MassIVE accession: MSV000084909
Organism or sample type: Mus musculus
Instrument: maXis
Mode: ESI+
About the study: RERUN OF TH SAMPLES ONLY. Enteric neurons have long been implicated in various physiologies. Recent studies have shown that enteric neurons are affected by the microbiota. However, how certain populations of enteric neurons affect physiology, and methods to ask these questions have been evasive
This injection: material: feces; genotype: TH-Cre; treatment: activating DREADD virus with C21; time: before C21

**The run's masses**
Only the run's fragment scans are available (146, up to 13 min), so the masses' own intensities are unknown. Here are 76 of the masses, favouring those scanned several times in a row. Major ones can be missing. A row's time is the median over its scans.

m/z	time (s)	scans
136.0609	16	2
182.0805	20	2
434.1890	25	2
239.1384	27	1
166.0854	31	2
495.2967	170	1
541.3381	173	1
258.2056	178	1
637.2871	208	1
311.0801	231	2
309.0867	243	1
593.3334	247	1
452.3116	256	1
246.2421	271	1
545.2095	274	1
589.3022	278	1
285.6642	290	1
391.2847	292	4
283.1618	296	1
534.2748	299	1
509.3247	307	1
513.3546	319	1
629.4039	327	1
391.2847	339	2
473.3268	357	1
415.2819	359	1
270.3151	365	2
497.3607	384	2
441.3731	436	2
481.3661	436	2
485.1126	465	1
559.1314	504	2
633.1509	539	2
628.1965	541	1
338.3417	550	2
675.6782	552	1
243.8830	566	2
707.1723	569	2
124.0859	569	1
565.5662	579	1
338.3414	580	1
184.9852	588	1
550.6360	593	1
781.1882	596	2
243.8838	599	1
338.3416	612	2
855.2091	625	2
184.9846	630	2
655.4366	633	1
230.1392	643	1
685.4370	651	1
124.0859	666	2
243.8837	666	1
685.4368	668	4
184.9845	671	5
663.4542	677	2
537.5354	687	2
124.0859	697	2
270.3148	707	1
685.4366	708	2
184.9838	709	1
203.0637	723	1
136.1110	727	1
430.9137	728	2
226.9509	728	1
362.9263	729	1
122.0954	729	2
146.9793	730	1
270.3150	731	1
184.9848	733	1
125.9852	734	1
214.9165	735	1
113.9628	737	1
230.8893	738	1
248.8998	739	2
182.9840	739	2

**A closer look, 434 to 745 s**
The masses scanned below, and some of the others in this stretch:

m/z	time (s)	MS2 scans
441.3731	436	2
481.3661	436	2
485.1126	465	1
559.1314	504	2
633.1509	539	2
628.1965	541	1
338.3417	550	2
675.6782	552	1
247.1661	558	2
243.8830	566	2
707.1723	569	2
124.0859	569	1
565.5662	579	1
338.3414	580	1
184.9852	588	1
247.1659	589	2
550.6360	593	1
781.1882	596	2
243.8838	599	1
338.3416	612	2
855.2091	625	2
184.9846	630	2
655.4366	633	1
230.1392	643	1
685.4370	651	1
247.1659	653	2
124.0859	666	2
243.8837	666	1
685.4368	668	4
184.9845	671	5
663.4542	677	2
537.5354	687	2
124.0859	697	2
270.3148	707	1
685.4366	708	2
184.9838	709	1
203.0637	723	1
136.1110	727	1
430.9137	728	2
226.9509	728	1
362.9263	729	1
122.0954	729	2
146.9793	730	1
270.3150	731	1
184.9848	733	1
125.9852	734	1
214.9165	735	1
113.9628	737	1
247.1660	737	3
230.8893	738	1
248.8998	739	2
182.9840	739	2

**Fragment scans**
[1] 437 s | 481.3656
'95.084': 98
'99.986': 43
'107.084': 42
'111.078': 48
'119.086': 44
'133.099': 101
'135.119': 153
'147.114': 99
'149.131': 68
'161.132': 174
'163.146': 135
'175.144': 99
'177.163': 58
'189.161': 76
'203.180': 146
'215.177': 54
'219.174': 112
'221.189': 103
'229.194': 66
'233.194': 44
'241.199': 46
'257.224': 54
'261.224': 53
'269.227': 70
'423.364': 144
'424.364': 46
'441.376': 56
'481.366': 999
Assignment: By mass alone: 161.132 C12H17+, 119.086 C9H11+.

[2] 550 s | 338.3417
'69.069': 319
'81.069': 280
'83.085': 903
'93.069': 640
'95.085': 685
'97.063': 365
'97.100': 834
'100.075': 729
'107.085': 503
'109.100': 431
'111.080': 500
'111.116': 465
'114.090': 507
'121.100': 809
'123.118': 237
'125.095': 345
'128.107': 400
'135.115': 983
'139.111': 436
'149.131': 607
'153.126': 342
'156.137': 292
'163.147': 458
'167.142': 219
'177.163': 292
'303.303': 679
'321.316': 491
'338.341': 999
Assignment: Composition C22H44NO+; not identified further. Estimated probability 1.00.
Assigned peaks:
- m/z 338.341 C22H44NO+ precursor
- m/z 303.303 C22H39+ loss of H2O + NH3
- m/z 177.163 C13H21+
- m/z 167.142 C11H19O+
- m/z 163.147 C12H19+
- m/z 156.137 C9H18NO+
- m/z 153.126 C10H17O+
- m/z 149.131 C11H17+
- m/z 139.111 C9H15O+
- m/z 135.115 C10H15+
- m/z 128.107 C7H14NO+
- m/z 125.095 C8H13O+
- m/z 121.100 C9H13+
- m/z 114.090 C6H12NO+
- m/z 111.116 C8H15+
- m/z 111.080 C7H11O+
- m/z 109.100 C8H13+
- m/z 107.085 C8H11+
- m/z 100.075 C5H10NO+
- m/z 97.100 C7H13+
- m/z 97.063 C6H9O+
- m/z 95.085 C7H11+
- m/z 93.069 C7H9+
- m/z 83.085 C6H11+
- m/z 81.069 C6H9+
- m/z 69.069 C5H9+

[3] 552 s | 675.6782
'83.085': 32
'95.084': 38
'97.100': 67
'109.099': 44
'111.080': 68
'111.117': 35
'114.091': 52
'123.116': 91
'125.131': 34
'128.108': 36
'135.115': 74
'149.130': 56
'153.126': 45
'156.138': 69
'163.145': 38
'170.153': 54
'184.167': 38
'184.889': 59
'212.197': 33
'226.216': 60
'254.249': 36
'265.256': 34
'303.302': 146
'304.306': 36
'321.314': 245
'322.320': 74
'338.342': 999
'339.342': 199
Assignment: Composition C44H87N2O2+; not identified further. Estimated probability 0.99.
Assigned peaks:
- m/z 338.342 C22H44NO+
- m/z 321.314 C22H41O+
- m/z 303.302 C22H39+
- m/z 226.216 C14H28NO+
- m/z 170.153 C10H20NO+
- m/z 156.138 C9H18NO+
- m/z 153.126 C10H17O+
- m/z 149.130 C11H17+
- m/z 135.115 C10H15+
- m/z 123.116 C9H15+
- m/z 114.091 C6H12NO+
- m/z 111.080 C7H11O+
- m/z 109.099 C8H13+
- m/z 97.100 C7H13+

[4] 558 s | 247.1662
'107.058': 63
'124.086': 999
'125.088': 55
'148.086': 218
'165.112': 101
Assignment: Ion formula probably C12H19N6+. Estimated probability 0.74.
Assigned peaks:
- m/z 165.112 C8H13N4+ loss of C4H6N2
- m/z 148.086 C8H10N3+ loss of C4H9N3
- m/z 124.086 C6H10N3+

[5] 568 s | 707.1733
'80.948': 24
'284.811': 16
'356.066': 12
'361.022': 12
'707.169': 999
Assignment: Reads as siloxane background ion. A better scan would help confirm this. Estimated probability 0.85.

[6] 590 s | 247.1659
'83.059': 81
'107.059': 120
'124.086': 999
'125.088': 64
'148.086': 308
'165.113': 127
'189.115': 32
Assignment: Ion formula probably C12H19N6+. Estimated probability 0.74.
Assigned peaks:
- m/z 165.113 C8H13N4+ loss of C4H6N2
- m/z 148.086 C8H10N3+ loss of C4H9N3
- m/z 124.086 C6H10N3+
- m/z 107.059 C6H7N2+
- m/z 83.059 C4H7N2+

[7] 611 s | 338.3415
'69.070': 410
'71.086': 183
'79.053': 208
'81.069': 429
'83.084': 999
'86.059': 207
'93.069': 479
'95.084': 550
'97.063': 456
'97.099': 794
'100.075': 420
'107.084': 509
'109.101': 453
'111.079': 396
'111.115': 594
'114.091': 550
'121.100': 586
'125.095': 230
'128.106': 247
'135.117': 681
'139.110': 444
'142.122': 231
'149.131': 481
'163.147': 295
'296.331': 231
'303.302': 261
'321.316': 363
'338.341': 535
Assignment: FA 22:1 amide, C22H43NO, [M+H]+ (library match). Double-bond position and branching are not determined.
Assigned peaks:
- m/z 338.341 C22H44NO+ precursor
- m/z 303.302 C22H39+ loss of H2O + NH3
- m/z 163.147 C12H19+
- m/z 149.131 C11H17+
- m/z 142.122 C8H16NO+
- m/z 139.110 C9H15O+
- m/z 135.117 C10H15+
- m/z 128.106 C7H14NO+
- m/z 125.095 C8H13O+
- m/z 121.100 C9H13+
- m/z 114.091 C6H12NO+
- m/z 111.115 C8H15+
- m/z 111.079 C7H11O+
- m/z 109.101 C8H13+
- m/z 107.084 C8H11+
- m/z 100.075 C5H10NO+
- m/z 97.099 C7H13+
- m/z 97.063 C6H9O+
- m/z 95.084 C7H11+
- m/z 93.069 C7H9+
- m/z 86.059 C4H8NO+
- m/z 83.084 C6H11+
- m/z 81.069 C6H9+
- m/z 71.086 C5H11+
- m/z 69.070 C5H9+

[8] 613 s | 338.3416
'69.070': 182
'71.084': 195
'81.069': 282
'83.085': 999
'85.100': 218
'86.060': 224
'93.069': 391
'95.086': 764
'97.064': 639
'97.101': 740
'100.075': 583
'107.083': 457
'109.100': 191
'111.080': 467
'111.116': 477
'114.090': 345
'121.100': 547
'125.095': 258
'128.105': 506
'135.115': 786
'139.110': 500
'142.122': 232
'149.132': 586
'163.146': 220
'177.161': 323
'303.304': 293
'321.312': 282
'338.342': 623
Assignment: C22H44NO+; most likely C22H43NO as [M+H]+. No structure assigned. Estimated probability 0.95.
Assigned peaks:
- m/z 338.342 C22H44NO+ precursor
- m/z 321.312 C22H41O+ loss of NH3
- m/z 303.304 C22H39+ loss of H2O + NH3
- m/z 177.161 C13H21+
- m/z 149.132 C11H17+
- m/z 142.122 C8H16NO+
- m/z 139.110 C9H15O+
- m/z 135.115 C10H15+
- m/z 128.105 C7H14NO+
- m/z 125.095 C8H13O+
- m/z 121.100 C9H13+
- m/z 114.090 C6H12NO+
- m/z 111.116 C8H15+
- m/z 111.080 C7H11O+
- m/z 109.100 C8H13+
- m/z 100.075 C5H10NO+
- m/z 97.101 C7H13+
- m/z 97.064 C6H9O+
- m/z 95.086 C7H11+
- m/z 93.069 C7H9+
- m/z 86.060 C4H8NO+
- m/z 85.100 C6H13+
- m/z 83.085 C6H11+
- m/z 81.069 C6H9+
- m/z 71.084 C5H11+
- m/z 69.070 C5H9+

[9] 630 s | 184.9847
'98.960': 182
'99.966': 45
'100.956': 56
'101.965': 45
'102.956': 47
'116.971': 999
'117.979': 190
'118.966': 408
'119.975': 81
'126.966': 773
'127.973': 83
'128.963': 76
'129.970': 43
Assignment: Reads as inorganic or metal-containing ion. Estimated probability 0.80.

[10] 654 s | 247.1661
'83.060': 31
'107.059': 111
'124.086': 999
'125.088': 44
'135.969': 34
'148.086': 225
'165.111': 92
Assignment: Ion formula probably C12H19N6+. Estimated probability 0.74.
Assigned peaks:
- m/z 165.111 C8H13N4+ loss of C4H6N2
- m/z 148.086 C8H10N3+ loss of C4H9N3
- m/z 124.086 C6H10N3+
- m/z 107.059 C6H7N2+

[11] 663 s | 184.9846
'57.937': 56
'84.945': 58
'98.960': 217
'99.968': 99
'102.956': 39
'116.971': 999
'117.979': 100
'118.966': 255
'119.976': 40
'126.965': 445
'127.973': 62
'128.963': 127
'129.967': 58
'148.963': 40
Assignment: Reads as inorganic or metal-containing ion. Estimated probability 0.80.

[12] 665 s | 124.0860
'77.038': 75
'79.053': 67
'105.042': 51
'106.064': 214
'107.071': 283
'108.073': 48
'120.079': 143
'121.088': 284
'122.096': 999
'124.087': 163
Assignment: By mass alone: 77.038 C6H5+.

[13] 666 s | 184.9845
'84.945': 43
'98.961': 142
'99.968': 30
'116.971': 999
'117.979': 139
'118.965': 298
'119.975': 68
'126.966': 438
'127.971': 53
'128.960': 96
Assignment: Reads as inorganic or metal-containing ion. Estimated probability 0.80.

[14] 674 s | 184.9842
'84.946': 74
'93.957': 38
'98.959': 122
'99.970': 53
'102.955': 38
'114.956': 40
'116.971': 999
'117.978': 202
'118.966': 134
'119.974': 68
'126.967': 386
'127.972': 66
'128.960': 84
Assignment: Reads as inorganic or metal-containing ion. Estimated probability 0.80.

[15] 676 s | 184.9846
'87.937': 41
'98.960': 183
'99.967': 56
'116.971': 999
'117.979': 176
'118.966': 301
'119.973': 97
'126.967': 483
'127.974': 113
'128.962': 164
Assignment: Reads as inorganic or metal-containing ion. Estimated probability 0.80.

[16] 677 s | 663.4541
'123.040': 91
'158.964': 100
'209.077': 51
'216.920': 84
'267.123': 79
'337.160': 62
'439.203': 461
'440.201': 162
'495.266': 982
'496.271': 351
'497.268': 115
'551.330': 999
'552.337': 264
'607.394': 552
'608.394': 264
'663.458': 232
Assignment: Composition C42H64O4P+; not identified further. A better scan would help confirm this.

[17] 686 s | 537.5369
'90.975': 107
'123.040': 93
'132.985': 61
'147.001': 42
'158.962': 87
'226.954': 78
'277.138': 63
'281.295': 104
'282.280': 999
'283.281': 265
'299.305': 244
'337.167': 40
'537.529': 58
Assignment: Composition C34H69N2O2+; not identified further. A better scan would help confirm this.

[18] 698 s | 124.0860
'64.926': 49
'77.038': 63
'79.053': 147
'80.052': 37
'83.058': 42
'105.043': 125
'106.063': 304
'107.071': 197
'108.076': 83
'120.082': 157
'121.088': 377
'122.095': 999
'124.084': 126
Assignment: Ion formula probably C6H10N3+. A better scan would help confirm this. Much of the strong signal is not assigned to this ion.

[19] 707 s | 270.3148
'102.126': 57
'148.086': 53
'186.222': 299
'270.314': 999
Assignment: Composition C18H40N+; not identified further. Estimated probability 0.99. Class: Organonitrogen compounds.
Assigned peaks:
- m/z 270.314 C18H40N+ precursor
- m/z 186.222 C12H28N+ loss of C6H12
- m/z 102.126 C6H16N+

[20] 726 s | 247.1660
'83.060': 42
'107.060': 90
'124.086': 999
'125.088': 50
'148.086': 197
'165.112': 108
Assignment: Ion formula probably C12H19N6+. Estimated probability 0.74.
Assigned peaks:
- m/z 165.112 C8H13N4+ loss of C4H6N2
- m/z 148.086 C8H10N3+ loss of C4H9N3
- m/z 124.086 C6H10N3+
- m/z 107.060 C6H7N2+
- m/z 83.060 C4H7N2+

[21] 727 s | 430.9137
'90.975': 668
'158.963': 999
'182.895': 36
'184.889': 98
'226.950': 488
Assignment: Reads as salt cluster ion. Estimated probability 0.80.

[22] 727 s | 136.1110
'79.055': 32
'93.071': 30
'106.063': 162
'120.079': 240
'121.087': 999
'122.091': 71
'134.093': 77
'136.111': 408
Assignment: Composition C9H14N+; not identified further. Estimated probability 0.92.
Assigned peaks:
- m/z 136.111 C9H14N+ precursor
- m/z 121.087 C8H11N+•
- m/z 120.079 C8H10N+ loss of CH4
- m/z 106.063 C7H8N+ loss of C2H6

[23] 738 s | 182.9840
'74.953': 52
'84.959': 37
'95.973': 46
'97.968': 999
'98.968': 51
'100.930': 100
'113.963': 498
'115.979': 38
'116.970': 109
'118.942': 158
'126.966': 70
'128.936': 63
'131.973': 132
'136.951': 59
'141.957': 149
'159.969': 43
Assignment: Reads as inorganic or metal-containing ion. Estimated probability 0.80.

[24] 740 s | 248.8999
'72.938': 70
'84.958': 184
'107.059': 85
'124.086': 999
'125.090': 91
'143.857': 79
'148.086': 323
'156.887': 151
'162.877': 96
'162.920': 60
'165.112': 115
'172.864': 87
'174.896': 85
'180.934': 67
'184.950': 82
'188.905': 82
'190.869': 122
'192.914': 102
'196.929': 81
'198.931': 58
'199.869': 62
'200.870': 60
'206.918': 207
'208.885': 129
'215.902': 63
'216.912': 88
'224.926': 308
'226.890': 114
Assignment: Reads as inorganic or metal-containing ion. Estimated probability 0.80.

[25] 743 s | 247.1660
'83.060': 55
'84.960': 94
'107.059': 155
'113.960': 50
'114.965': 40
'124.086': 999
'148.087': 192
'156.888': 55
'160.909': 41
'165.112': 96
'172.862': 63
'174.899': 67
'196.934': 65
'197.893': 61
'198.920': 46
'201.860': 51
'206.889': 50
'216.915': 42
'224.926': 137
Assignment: Composition C12H19N6+; not identified further. A better scan would help confirm this. Estimated probability 0.90.
Assigned peaks:
- m/z 165.112 C8H13N4+ loss of C4H6N2
- m/z 148.087 C8H10N3+ loss of C4H9N3
- m/z 124.086 C6H10N3+
- m/z 107.059 C6H7N2+
- m/z 83.060 C4H7N2+

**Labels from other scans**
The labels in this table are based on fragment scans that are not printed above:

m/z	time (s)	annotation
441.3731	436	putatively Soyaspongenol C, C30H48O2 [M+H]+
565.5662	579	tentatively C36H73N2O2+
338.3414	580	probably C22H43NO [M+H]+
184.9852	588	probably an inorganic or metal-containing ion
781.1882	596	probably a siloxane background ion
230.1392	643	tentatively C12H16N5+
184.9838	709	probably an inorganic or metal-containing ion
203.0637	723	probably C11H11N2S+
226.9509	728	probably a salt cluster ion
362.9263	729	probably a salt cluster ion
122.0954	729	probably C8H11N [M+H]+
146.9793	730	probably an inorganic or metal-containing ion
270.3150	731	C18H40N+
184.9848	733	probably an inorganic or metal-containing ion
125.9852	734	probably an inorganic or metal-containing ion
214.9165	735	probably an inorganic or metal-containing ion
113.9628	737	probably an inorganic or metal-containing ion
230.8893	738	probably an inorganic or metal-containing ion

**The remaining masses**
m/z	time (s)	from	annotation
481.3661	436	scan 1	unassigned
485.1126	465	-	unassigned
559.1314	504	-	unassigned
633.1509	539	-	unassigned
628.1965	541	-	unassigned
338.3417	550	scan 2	C22H44NO+
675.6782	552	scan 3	C44H87N2O2+
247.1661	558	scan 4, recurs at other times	tentatively C12H19N6+ (perhaps background, or a peak's tail)
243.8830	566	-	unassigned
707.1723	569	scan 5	probably a siloxane background ion
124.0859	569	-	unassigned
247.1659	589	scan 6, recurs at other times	tentatively C12H19N6+ (perhaps background, or a peak's tail)
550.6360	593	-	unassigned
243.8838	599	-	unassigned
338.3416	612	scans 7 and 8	putatively FA 22:1 amide, C22H43NO [M+H]+, usually a lab contaminant
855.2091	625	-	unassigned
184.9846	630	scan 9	probably an inorganic or metal-containing ion
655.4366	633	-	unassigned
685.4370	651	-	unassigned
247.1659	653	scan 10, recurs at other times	tentatively C12H19N6+ (perhaps background, or a peak's tail)
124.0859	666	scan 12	unassigned
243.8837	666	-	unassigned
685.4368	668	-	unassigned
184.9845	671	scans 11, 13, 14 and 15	probably an inorganic or metal-containing ion
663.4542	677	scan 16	probably C42H64O4P+
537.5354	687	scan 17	probably C34H69N2O2+
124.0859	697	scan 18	tentatively C6H10N3+ (the spectrum may be mixed)
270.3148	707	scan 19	C18H40N+
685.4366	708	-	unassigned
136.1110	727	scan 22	C9H14N+
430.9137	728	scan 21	probably a salt cluster ion
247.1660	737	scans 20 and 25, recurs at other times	tentatively C12H19N6+ (perhaps background, or a peak's tail)
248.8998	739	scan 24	probably an inorganic or metal-containing ion
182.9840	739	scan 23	probably an inorganic or metal-containing ion